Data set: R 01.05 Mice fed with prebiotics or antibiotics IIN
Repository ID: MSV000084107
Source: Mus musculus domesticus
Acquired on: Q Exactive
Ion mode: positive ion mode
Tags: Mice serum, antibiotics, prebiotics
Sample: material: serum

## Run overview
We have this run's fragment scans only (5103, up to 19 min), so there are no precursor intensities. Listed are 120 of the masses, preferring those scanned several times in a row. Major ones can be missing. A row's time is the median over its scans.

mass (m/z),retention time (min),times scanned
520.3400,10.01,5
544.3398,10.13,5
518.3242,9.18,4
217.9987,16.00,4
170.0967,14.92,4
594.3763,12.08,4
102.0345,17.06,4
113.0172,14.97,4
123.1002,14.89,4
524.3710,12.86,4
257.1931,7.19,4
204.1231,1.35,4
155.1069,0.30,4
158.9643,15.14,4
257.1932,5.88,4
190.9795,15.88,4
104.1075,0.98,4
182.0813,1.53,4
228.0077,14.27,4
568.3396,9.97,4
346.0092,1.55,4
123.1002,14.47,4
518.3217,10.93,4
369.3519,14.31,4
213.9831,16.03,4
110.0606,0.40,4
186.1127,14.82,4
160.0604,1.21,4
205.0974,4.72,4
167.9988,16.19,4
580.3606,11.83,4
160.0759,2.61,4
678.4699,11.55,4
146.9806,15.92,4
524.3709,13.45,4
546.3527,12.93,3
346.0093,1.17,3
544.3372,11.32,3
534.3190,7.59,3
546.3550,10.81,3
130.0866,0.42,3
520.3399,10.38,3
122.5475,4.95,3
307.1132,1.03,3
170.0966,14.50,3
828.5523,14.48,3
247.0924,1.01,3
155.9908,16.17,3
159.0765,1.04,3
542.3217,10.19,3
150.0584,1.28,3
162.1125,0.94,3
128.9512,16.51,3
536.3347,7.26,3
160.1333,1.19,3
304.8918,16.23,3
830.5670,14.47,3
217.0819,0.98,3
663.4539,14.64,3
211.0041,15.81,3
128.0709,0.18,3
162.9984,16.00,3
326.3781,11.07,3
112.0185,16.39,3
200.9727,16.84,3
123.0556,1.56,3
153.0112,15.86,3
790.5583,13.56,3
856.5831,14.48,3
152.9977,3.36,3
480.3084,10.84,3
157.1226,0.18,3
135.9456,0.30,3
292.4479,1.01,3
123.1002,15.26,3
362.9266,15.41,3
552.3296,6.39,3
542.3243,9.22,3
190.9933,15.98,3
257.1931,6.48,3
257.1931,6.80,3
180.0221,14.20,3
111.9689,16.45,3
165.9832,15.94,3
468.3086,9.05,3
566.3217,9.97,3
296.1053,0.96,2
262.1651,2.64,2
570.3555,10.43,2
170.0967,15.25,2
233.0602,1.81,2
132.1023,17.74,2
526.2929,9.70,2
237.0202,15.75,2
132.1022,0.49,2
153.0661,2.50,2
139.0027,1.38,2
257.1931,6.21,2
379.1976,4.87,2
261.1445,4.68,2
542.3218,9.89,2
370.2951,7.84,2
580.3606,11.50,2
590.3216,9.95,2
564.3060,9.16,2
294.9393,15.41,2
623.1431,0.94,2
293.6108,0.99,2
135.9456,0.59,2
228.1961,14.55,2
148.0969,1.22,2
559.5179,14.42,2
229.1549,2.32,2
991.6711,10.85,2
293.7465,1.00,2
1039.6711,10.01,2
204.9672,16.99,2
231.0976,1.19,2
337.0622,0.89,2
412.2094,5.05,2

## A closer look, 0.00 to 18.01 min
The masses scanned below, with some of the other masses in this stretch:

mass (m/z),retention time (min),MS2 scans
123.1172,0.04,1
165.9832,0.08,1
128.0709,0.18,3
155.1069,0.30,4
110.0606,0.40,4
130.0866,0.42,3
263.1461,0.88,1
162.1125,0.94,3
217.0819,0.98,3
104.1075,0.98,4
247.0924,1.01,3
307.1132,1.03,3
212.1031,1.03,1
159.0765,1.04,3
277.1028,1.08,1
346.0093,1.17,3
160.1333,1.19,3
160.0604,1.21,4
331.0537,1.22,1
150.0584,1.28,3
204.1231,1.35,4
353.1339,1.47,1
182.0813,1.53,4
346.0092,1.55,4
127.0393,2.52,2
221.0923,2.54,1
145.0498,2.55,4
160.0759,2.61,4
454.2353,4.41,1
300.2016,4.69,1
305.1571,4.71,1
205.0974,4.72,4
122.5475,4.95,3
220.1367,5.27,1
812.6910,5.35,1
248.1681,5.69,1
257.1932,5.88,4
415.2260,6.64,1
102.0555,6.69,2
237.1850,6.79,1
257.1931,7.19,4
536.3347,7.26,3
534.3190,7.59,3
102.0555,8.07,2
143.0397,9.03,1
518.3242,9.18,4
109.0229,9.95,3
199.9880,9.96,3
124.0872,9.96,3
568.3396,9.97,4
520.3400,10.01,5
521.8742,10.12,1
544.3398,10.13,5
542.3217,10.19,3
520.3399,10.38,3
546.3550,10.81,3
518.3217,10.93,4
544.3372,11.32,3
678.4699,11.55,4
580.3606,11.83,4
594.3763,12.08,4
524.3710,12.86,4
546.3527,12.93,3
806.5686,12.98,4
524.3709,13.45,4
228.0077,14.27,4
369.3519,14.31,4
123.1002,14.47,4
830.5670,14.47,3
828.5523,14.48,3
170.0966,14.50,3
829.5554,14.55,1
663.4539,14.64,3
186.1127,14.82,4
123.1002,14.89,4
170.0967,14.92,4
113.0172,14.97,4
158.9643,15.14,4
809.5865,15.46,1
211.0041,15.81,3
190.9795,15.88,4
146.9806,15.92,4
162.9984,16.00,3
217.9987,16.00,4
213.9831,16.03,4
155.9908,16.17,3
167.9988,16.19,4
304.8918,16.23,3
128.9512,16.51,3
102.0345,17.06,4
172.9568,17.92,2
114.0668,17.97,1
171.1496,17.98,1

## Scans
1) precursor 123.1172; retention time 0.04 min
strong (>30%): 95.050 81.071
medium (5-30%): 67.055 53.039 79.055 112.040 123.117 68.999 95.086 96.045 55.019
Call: The ion is C9H15+.

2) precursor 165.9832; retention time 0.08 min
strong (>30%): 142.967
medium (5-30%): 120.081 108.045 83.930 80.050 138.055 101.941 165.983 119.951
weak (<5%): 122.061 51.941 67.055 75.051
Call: Likely inorganic or metal-containing ion.

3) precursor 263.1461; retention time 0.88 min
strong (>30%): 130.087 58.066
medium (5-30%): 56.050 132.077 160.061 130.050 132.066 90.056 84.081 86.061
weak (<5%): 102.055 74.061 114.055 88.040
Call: Likely Creatine, CN(CC(=O)O)C(=N)N (C4H9N3O2, [2M+H]+). This ion alone may not settle the call.
Peak assignments: 56.050: C3H6N+; 58.066: C3H8N+; 74.061: C3H8NO+; 84.081: C5H10N+; 86.061: C4H8NO+; 90.056: C3H8NO2+; 102.055: C4H8NO2+; 130.050: C5H8NO3+; 132.066: C5H10NO3+; 132.077: C4H10N3O2+

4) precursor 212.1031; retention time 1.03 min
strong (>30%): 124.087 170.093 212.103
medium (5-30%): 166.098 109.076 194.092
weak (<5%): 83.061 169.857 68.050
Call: Tentatively N-Acetyl-1-methyl-histidine, CC(=O)NC(Cc1cn(C)cn1)C(=O)O (C9H13N3O3, [M+H]+).
Peak assignments: 83.061: C4H7N2+; 109.076: C6H9N2+; 124.087: C6H10N3+; 166.098: C8H12N3O+; 170.093: C7H12N3O2+; 194.092: C9H12N3O2+; 212.103: precursor
Possible structures for C9H13N3O3 [M+H]+ (probability): 0.52 N-Acetyl-1-methyl-histidine, CC(=O)NC(Cc1cn(C)cn1)C(=O)O; 0.05 N-Acetyl-3-methylhistidine, CC(=O)NC(Cc1cncn1C)C(=O)O; 0.43 something else

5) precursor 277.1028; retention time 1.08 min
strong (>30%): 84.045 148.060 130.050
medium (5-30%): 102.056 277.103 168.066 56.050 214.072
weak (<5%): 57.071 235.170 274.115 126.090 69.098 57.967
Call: Likely .gamma.-Glutamyl-L-glutamic Acid, NC(CCC(=O)NC(CCC(=O)O)C(=O)O)C(=O)O (C10H16N2O7, [M+H]+). Class: Carboxylic acids and derivatives.
Peak assignments: 56.050: C3H6N+; 57.071: C4H9+; 84.045: C4H6NO+; 102.056: C4H8NO2+ from *CCC(N)C(=O)O; 130.050: C5H8NO3+ from *C(=O)CCC(N)C(=O)O; 148.060: C5H10NO4+ from *NC(CCC(=O)O)C(=O)O; 168.066: C8H10NO3+; 214.072: C9H12NO5+; 277.103: precursor
Possible structures for C10H16N2O7 [M+H]+ (probability): 0.82 .gamma.-Glutamyl-L-glutamic Acid, NC(CCC(=O)NC(CCC(=O)O)C(=O)O)C(=O)O; 0.05 Glu-glu, NC(CCC(=O)O)C(=O)NC(CCC(=O)O)C(=O)O; 0.13 something else

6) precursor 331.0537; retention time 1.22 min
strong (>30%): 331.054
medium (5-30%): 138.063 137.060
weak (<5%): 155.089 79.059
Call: The ion is C10H16KN2O8+. This ion alone may not settle the call.

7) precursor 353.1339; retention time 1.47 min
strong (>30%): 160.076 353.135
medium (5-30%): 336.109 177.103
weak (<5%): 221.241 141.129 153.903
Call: [M+H]+ of C16H20N2O7; a weak lead is Serotonin glucuronide, NCCc1c[nH]c2ccc(OC3OC(C(=O)O)C(O)C(O)C3O)cc12 or something close to it.
Peak assignments: 141.129: C9H17O+; 160.076: C10H10NO+; 177.103: C10H13N2O+; 336.109: C16H18NO7+; 353.135: precursor
Possible structures for C16H20N2O7 [M+H]+ (probability): 0.19 Serotonin glucuronide, NCCc1c[nH]c2ccc(OC3OC(C(=O)O)C(O)C(O)C3O)cc12; 0.81 something else

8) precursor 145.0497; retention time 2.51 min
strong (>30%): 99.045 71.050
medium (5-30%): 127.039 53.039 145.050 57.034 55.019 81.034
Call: The ion is C6H9O4+.
Peak assignments: 53.039: C4H5+; 55.019: C3H3O+; 57.034: C3H5O+; 71.050: C4H7O+; 81.034: C5H5O+; 99.045: C5H7O2+; 127.039: C6H7O3+; 145.050: precursor

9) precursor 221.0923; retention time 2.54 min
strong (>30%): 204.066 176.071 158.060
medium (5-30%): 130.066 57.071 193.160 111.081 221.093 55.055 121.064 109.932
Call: The ion is C11H13N2O3+.
Peak assignments: 55.055: C4H7+; 57.071: C4H9+; 111.081: C7H11O+; 130.066: C9H8N+; 158.060: C10H8NO+; 176.071: C10H10NO2+; 204.066: C11H10NO3+; 221.093: precursor

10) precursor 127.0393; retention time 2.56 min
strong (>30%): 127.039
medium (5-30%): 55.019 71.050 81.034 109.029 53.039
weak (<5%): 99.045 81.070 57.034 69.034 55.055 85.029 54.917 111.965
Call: The ion is C6H7O3+.
Peak assignments: 53.039: C4H5+; 55.019: C3H3O+; 55.055: C4H7+; 57.034: C3H5O+; 69.034: C4H5O+; 71.050: C4H7O+; 81.034: C5H5O+; 85.029: C4H5O2+; 99.045: C5H7O2+; 109.029: C6H5O2+; 127.039: precursor

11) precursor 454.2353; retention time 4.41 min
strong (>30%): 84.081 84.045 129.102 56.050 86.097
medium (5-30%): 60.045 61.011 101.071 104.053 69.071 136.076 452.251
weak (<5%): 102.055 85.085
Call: Low-mass fragments fit 101.071 C4H9N2O+, 86.097 C5H12N+, 84.081 C5H10N+, 84.045 C4H6NO+, 69.071 C5H9+, 60.045 C2H6NO+, 56.050 C3H6N+. Often a marker: 86.097 (leucine or isoleucine immonium), 84.081 (lysine or pipecolate immonium), 84.045 (glutamate or glutamine fragment); isomers are possible. No confident formula. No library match.

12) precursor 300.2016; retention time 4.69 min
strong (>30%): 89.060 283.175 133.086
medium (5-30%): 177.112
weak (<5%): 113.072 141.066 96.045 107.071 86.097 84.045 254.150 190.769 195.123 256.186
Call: C12H26O7, seen as [M+NH4]+; assigned to Hexaethylene glycol, OCCOCCOCCOCCOCCOCCO.
Peak assignments: 89.060: C4H9O2+ from *CCOCCO; 133.086: C6H13O3+ from *CCOCCOCCO
Possible structures for C12H26O7 [M+NH4]+ (probability): 0.93 Hexaethylene glycol, OCCOCCOCCOCCOCCOCCO; 0.07 something else

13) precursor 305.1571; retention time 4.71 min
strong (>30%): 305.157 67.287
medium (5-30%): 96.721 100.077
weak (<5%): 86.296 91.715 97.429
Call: Elutes with scan 12, and the two masses fit one molecule, C12H26O7, as [M+NH4]+ there and [M+Na]+ here. That would make the ion C12H26NaO7+.

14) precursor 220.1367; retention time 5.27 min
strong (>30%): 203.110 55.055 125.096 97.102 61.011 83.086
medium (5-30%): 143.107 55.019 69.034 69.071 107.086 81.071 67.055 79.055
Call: The ion is C10H22NO2S+.
Peak assignments: 55.019: C3H3O+; 55.055: C4H7+; 61.011: C2H5S+; 67.055: C5H7+; 69.034: C4H5O+; 69.071: C5H9+; 79.055: C6H7+; 81.071: C6H9+; 83.086: C6H11+; 97.102: C7H13+; 107.086: C8H11+; 125.096: C8H13O+; 143.107: C8H15O2+

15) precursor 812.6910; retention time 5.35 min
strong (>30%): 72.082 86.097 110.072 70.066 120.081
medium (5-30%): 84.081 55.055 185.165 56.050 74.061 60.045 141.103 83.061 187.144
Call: Low-mass fragments fit 120.081 C8H10N+, 110.072 C5H8N3+, 86.097 C5H12N+, 84.081 C5H10N+, 83.061 C4H7N2+, 74.061 C3H8NO+, 72.082 C4H10N+, 70.066 C4H8N+, 60.045 C2H6NO+, 55.055 C4H7+. Often a marker: 120.081 (phenylalanine immonium), 110.072 (histidine immonium), 86.097 (leucine or isoleucine immonium); isomers are possible. No confident formula. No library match.

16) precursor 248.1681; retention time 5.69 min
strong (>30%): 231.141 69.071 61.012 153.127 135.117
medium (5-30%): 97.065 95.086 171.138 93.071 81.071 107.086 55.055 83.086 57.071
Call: The ion is C12H26NO2S+.
Peak assignments: 55.055: C4H7+; 57.071: C4H9+; 61.012: C2H5S+; 69.071: C5H9+; 81.071: C6H9+; 83.086: C6H11+; 93.071: C7H9+; 95.086: C7H11+; 97.065: C6H9O+; 107.086: C8H11+; 135.117: C10H15+; 153.127: C10H17O+; 171.138: C10H19O2+

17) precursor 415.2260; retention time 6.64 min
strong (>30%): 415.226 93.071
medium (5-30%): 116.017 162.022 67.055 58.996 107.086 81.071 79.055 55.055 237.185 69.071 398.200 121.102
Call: Candidate ion formulas, none certain: C20H35N2O5S+ 0.81. Assuming C20H35N2O5S+: assigned product ions: 121.102 C9H13+, 116.017 C4H6NOS+, 107.086 C8H11+, 93.071 C7H9+, 81.071 C6H9+, 79.055 C6H7+, 69.071 C5H9+, 67.055 C5H7+, 58.996 C2H3S+, 55.055 C4H7+. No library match.

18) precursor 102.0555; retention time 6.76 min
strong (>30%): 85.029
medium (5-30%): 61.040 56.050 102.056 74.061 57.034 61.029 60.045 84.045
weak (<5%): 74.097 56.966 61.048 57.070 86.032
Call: Ion C4H8NO2+, likely [M+H]+ of C4H7NO2; structure open.
Peak assignments: 56.050: C3H6N+; 57.034: C3H5O+; 60.045: C2H6NO+; 61.029: C2H5O2+; 74.061: C3H8NO+; 84.045: C4H6NO+; 85.029: C4H5O2+; 102.056: precursor
Possible structures for C4H7NO2 [M+H]+ (probability): 0.26 Acetoacetamide, CC(=O)CC(N)=O; 0.74 something else

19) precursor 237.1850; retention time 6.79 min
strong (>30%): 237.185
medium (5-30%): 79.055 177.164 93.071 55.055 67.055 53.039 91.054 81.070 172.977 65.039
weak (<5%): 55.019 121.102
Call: Ion C15H25O2+, likely [M+H]+ of C15H24O2; structure open.
Peak assignments: 53.039: C4H5+; 55.019: C3H3O+; 55.055: C4H7+; 65.039: C5H5+; 67.055: C5H7+; 79.055: C6H7+; 81.070: C6H9+; 91.054: C7H7+; 93.071: C7H9+; 121.102: C9H13+; 177.164: C13H21+; 237.185: precursor

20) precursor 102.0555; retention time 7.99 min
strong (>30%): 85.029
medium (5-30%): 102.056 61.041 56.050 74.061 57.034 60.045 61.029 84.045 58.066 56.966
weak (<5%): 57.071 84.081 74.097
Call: Ion C4H8NO2+, likely [M+H]+ of C4H7NO2; structure open.
Peak assignments: 56.050: C3H6N+; 57.034: C3H5O+; 58.066: C3H8N+; 60.045: C2H6NO+; 61.029: C2H5O2+; 74.061: C3H8NO+; 84.045: C4H6NO+; 85.029: C4H5O2+; 102.056: precursor
Possible structures for C4H7NO2 [M+H]+ (probability): 0.27 Acetoacetamide, CC(=O)CC(N)=O; 0.73 something else

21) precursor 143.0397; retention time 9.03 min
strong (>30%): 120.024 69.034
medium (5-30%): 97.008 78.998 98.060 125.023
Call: Low-mass fragments fit 98.060 C5H8NO+, 69.034 C4H5O+. No confident formula. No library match.

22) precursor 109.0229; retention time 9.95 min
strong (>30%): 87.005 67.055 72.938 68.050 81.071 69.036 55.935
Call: Likely inorganic or metal-containing ion. This scan alone may not settle the call.

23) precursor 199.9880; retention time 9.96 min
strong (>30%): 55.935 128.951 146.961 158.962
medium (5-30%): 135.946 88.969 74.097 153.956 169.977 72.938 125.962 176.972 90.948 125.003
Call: Likely inorganic or metal-containing ion.

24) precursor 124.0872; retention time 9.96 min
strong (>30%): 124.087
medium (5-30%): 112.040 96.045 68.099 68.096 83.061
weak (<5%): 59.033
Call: Tentative composition C6H10N3+. This scan alone may not settle the call.

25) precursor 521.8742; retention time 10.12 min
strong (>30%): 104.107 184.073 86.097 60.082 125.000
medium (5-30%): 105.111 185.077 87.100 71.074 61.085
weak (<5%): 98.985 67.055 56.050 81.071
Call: Low-mass fragments fit 104.107 C5H14NO+, 86.097 C5H12N+, 60.082 C3H10N+. Often a marker: 104.107 (choline); isomers are possible. No confident formula. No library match.

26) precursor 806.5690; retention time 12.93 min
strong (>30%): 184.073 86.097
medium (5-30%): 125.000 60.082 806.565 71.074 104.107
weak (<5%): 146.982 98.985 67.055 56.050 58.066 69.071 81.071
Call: Probably PC 38:6, C46H80NO8P, as [M+H]+.
Peak assignments: 60.082: C3H10N+; 86.097: C5H12N+; 104.107: C5H14NO+; 125.000: C2H6O4P+; 184.073: C5H15NO4P+; 806.565: precursor

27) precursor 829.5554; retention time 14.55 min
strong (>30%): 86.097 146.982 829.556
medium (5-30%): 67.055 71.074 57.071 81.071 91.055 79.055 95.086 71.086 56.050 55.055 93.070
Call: Probably PC 38:6, C46H80NO8P, as [M+Na]+. What was isolated is the M+1 isotope of that ion.

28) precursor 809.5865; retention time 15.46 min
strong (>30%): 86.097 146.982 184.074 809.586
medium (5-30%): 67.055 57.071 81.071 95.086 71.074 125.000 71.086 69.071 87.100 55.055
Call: Tentative composition C44H84NNaO8P+. What was isolated is the M+1 isotope of that ion.

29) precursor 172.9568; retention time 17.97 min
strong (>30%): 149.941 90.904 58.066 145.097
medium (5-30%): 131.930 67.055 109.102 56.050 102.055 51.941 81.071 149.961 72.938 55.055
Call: Reads as iron adduct ion (FeC4H6N2Cl+).

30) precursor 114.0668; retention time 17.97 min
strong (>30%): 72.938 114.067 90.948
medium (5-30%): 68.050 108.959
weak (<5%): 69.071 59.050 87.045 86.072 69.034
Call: Tentative composition C4H8N3O+. Some main peaks are unassigned, so the spectrum may be mixed.

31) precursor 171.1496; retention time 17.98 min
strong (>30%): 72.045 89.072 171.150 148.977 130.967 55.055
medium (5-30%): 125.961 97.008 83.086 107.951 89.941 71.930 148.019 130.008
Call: Tentatively 3-Cyclohexyl-1,1-dimethylurea, CN(C)C(=O)NC1CCCCC1 (C9H18N2O, [M+H]+).

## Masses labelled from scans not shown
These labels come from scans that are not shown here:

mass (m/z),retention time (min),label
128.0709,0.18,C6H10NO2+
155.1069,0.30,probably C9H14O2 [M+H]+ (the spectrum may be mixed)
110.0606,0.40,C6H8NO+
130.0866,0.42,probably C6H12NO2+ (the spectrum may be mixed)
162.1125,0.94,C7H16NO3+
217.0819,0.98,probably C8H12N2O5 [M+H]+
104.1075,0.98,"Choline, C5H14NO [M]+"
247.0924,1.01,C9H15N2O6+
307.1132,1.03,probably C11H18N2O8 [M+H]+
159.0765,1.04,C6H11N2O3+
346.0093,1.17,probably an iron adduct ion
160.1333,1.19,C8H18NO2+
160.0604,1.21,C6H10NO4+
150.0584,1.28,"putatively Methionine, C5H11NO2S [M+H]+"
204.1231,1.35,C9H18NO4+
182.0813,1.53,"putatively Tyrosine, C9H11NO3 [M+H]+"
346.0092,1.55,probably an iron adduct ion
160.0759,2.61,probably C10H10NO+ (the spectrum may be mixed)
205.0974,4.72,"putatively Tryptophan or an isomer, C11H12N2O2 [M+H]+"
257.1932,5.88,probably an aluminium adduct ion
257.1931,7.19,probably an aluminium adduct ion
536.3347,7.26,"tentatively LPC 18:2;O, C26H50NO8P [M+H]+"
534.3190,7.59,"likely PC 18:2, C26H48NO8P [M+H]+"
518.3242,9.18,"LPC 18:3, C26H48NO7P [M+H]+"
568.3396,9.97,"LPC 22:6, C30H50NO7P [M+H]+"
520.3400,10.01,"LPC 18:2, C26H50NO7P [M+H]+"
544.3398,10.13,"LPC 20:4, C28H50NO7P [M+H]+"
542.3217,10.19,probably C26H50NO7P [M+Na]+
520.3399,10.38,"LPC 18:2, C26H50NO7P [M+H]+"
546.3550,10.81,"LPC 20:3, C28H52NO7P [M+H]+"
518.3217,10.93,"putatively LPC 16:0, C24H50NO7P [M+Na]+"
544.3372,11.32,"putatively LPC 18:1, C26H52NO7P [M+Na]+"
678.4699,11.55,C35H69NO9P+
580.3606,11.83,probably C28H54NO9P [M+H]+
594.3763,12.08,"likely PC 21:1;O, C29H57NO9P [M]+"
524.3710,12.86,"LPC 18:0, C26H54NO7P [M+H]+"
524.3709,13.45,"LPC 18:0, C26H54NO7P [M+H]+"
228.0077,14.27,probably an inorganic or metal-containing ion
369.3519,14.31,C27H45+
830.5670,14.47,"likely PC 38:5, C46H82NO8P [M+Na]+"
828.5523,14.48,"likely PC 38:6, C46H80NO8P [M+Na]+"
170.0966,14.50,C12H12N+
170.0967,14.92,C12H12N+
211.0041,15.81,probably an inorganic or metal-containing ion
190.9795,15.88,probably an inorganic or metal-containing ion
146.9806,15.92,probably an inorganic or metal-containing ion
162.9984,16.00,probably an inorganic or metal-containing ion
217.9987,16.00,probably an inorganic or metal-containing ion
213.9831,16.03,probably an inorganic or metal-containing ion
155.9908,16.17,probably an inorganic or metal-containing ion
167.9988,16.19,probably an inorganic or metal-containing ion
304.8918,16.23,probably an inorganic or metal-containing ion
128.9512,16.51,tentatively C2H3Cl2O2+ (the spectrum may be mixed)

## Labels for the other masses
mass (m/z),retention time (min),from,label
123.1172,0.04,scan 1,probably C9H15+
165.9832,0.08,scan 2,probably an inorganic or metal-containing ion
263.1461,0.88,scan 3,"likely Creatine, C4H9N3O2 [2M+H]+"
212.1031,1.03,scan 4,"tentatively N-Acetyl-1-methyl-histidine, C9H13N3O3 [M+H]+"
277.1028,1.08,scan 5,"likely .gamma.-Glutamyl-L-glutamic Acid, C10H16N2O7 [M+H]+"
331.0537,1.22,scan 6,probably C10H16KN2O8+
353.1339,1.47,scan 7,"tentatively Serotonin glucuronide or an isomer, C16H20N2O7 [M+H]+"
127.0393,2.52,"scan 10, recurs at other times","C6H7O3+ (perhaps background, or a peak's tail)"
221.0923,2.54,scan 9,C11H13N2O3+
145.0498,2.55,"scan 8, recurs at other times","C6H9O4+ (perhaps background, or a peak's tail)"
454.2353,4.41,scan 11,unknown
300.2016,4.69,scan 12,"Hexaethylene glycol, C12H26O7 [M+NH4]+, usually a lab contaminant"
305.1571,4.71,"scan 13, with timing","probably [M+Na]+ of the molecule that gives 300.2016 (Hexaethylene glycol), usually a lab contaminant"
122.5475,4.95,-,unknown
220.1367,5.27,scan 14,C10H22NO2S+
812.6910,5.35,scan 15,unknown
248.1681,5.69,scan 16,C12H26NO2S+
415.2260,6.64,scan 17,unknown
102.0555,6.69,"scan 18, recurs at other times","probably C4H7NO2 [M+H]+ (perhaps background, or a peak's tail)"
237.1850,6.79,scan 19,probably C15H24O2 [M+H]+
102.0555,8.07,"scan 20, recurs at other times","probably C4H7NO2 [M+H]+ (perhaps background, or a peak's tail)"
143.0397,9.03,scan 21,unknown
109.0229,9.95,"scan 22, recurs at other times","probably an inorganic or metal-containing ion (perhaps background, or a peak's tail)"
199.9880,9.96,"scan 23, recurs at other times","probably an inorganic or metal-containing ion (perhaps background, or a peak's tail)"
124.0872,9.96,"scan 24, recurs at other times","tentatively C6H10N3+ (perhaps background, or a peak's tail)"
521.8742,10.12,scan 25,unknown
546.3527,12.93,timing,probably [M+Na]+ of the molecule that gives 524.3710 (LPC 18:0)
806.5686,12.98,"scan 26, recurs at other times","likely PC 38:6, C46H80NO8P [M+H]+ (perhaps background, or a peak's tail)"
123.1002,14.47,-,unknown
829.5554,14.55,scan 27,perhaps an isotope peak of C46H80NNaO8P+
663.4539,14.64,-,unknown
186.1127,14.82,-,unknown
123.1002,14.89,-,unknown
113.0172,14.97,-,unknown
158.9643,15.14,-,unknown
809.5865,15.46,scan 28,perhaps an isotope peak of C44H84NNaO8P+
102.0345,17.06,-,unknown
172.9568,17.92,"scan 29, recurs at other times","probably an iron adduct ion (perhaps background, or a peak's tail)"
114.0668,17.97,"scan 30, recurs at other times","tentatively C4H8N3O+ (the spectrum may be mixed) (perhaps background, or a peak's tail)"
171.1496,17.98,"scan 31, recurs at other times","tentatively 3-Cyclohexyl-1,1-dimethylurea, C9H18N2O [M+H]+ (perhaps background, or a peak's tail)"

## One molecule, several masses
- At 4.69 min, 2 masses probably come from one molecule, Hexaethylene glycol (C12H26O7), usually a lab contaminant: 300.2016 [M+NH4]+ and 305.1571 [M+Na]+.
- At 12.86 min, 2 masses probably come from one molecule, LPC 18:0 (C26H54NO7P): 524.3710 [M+H]+ and 546.3527 [M+Na]+.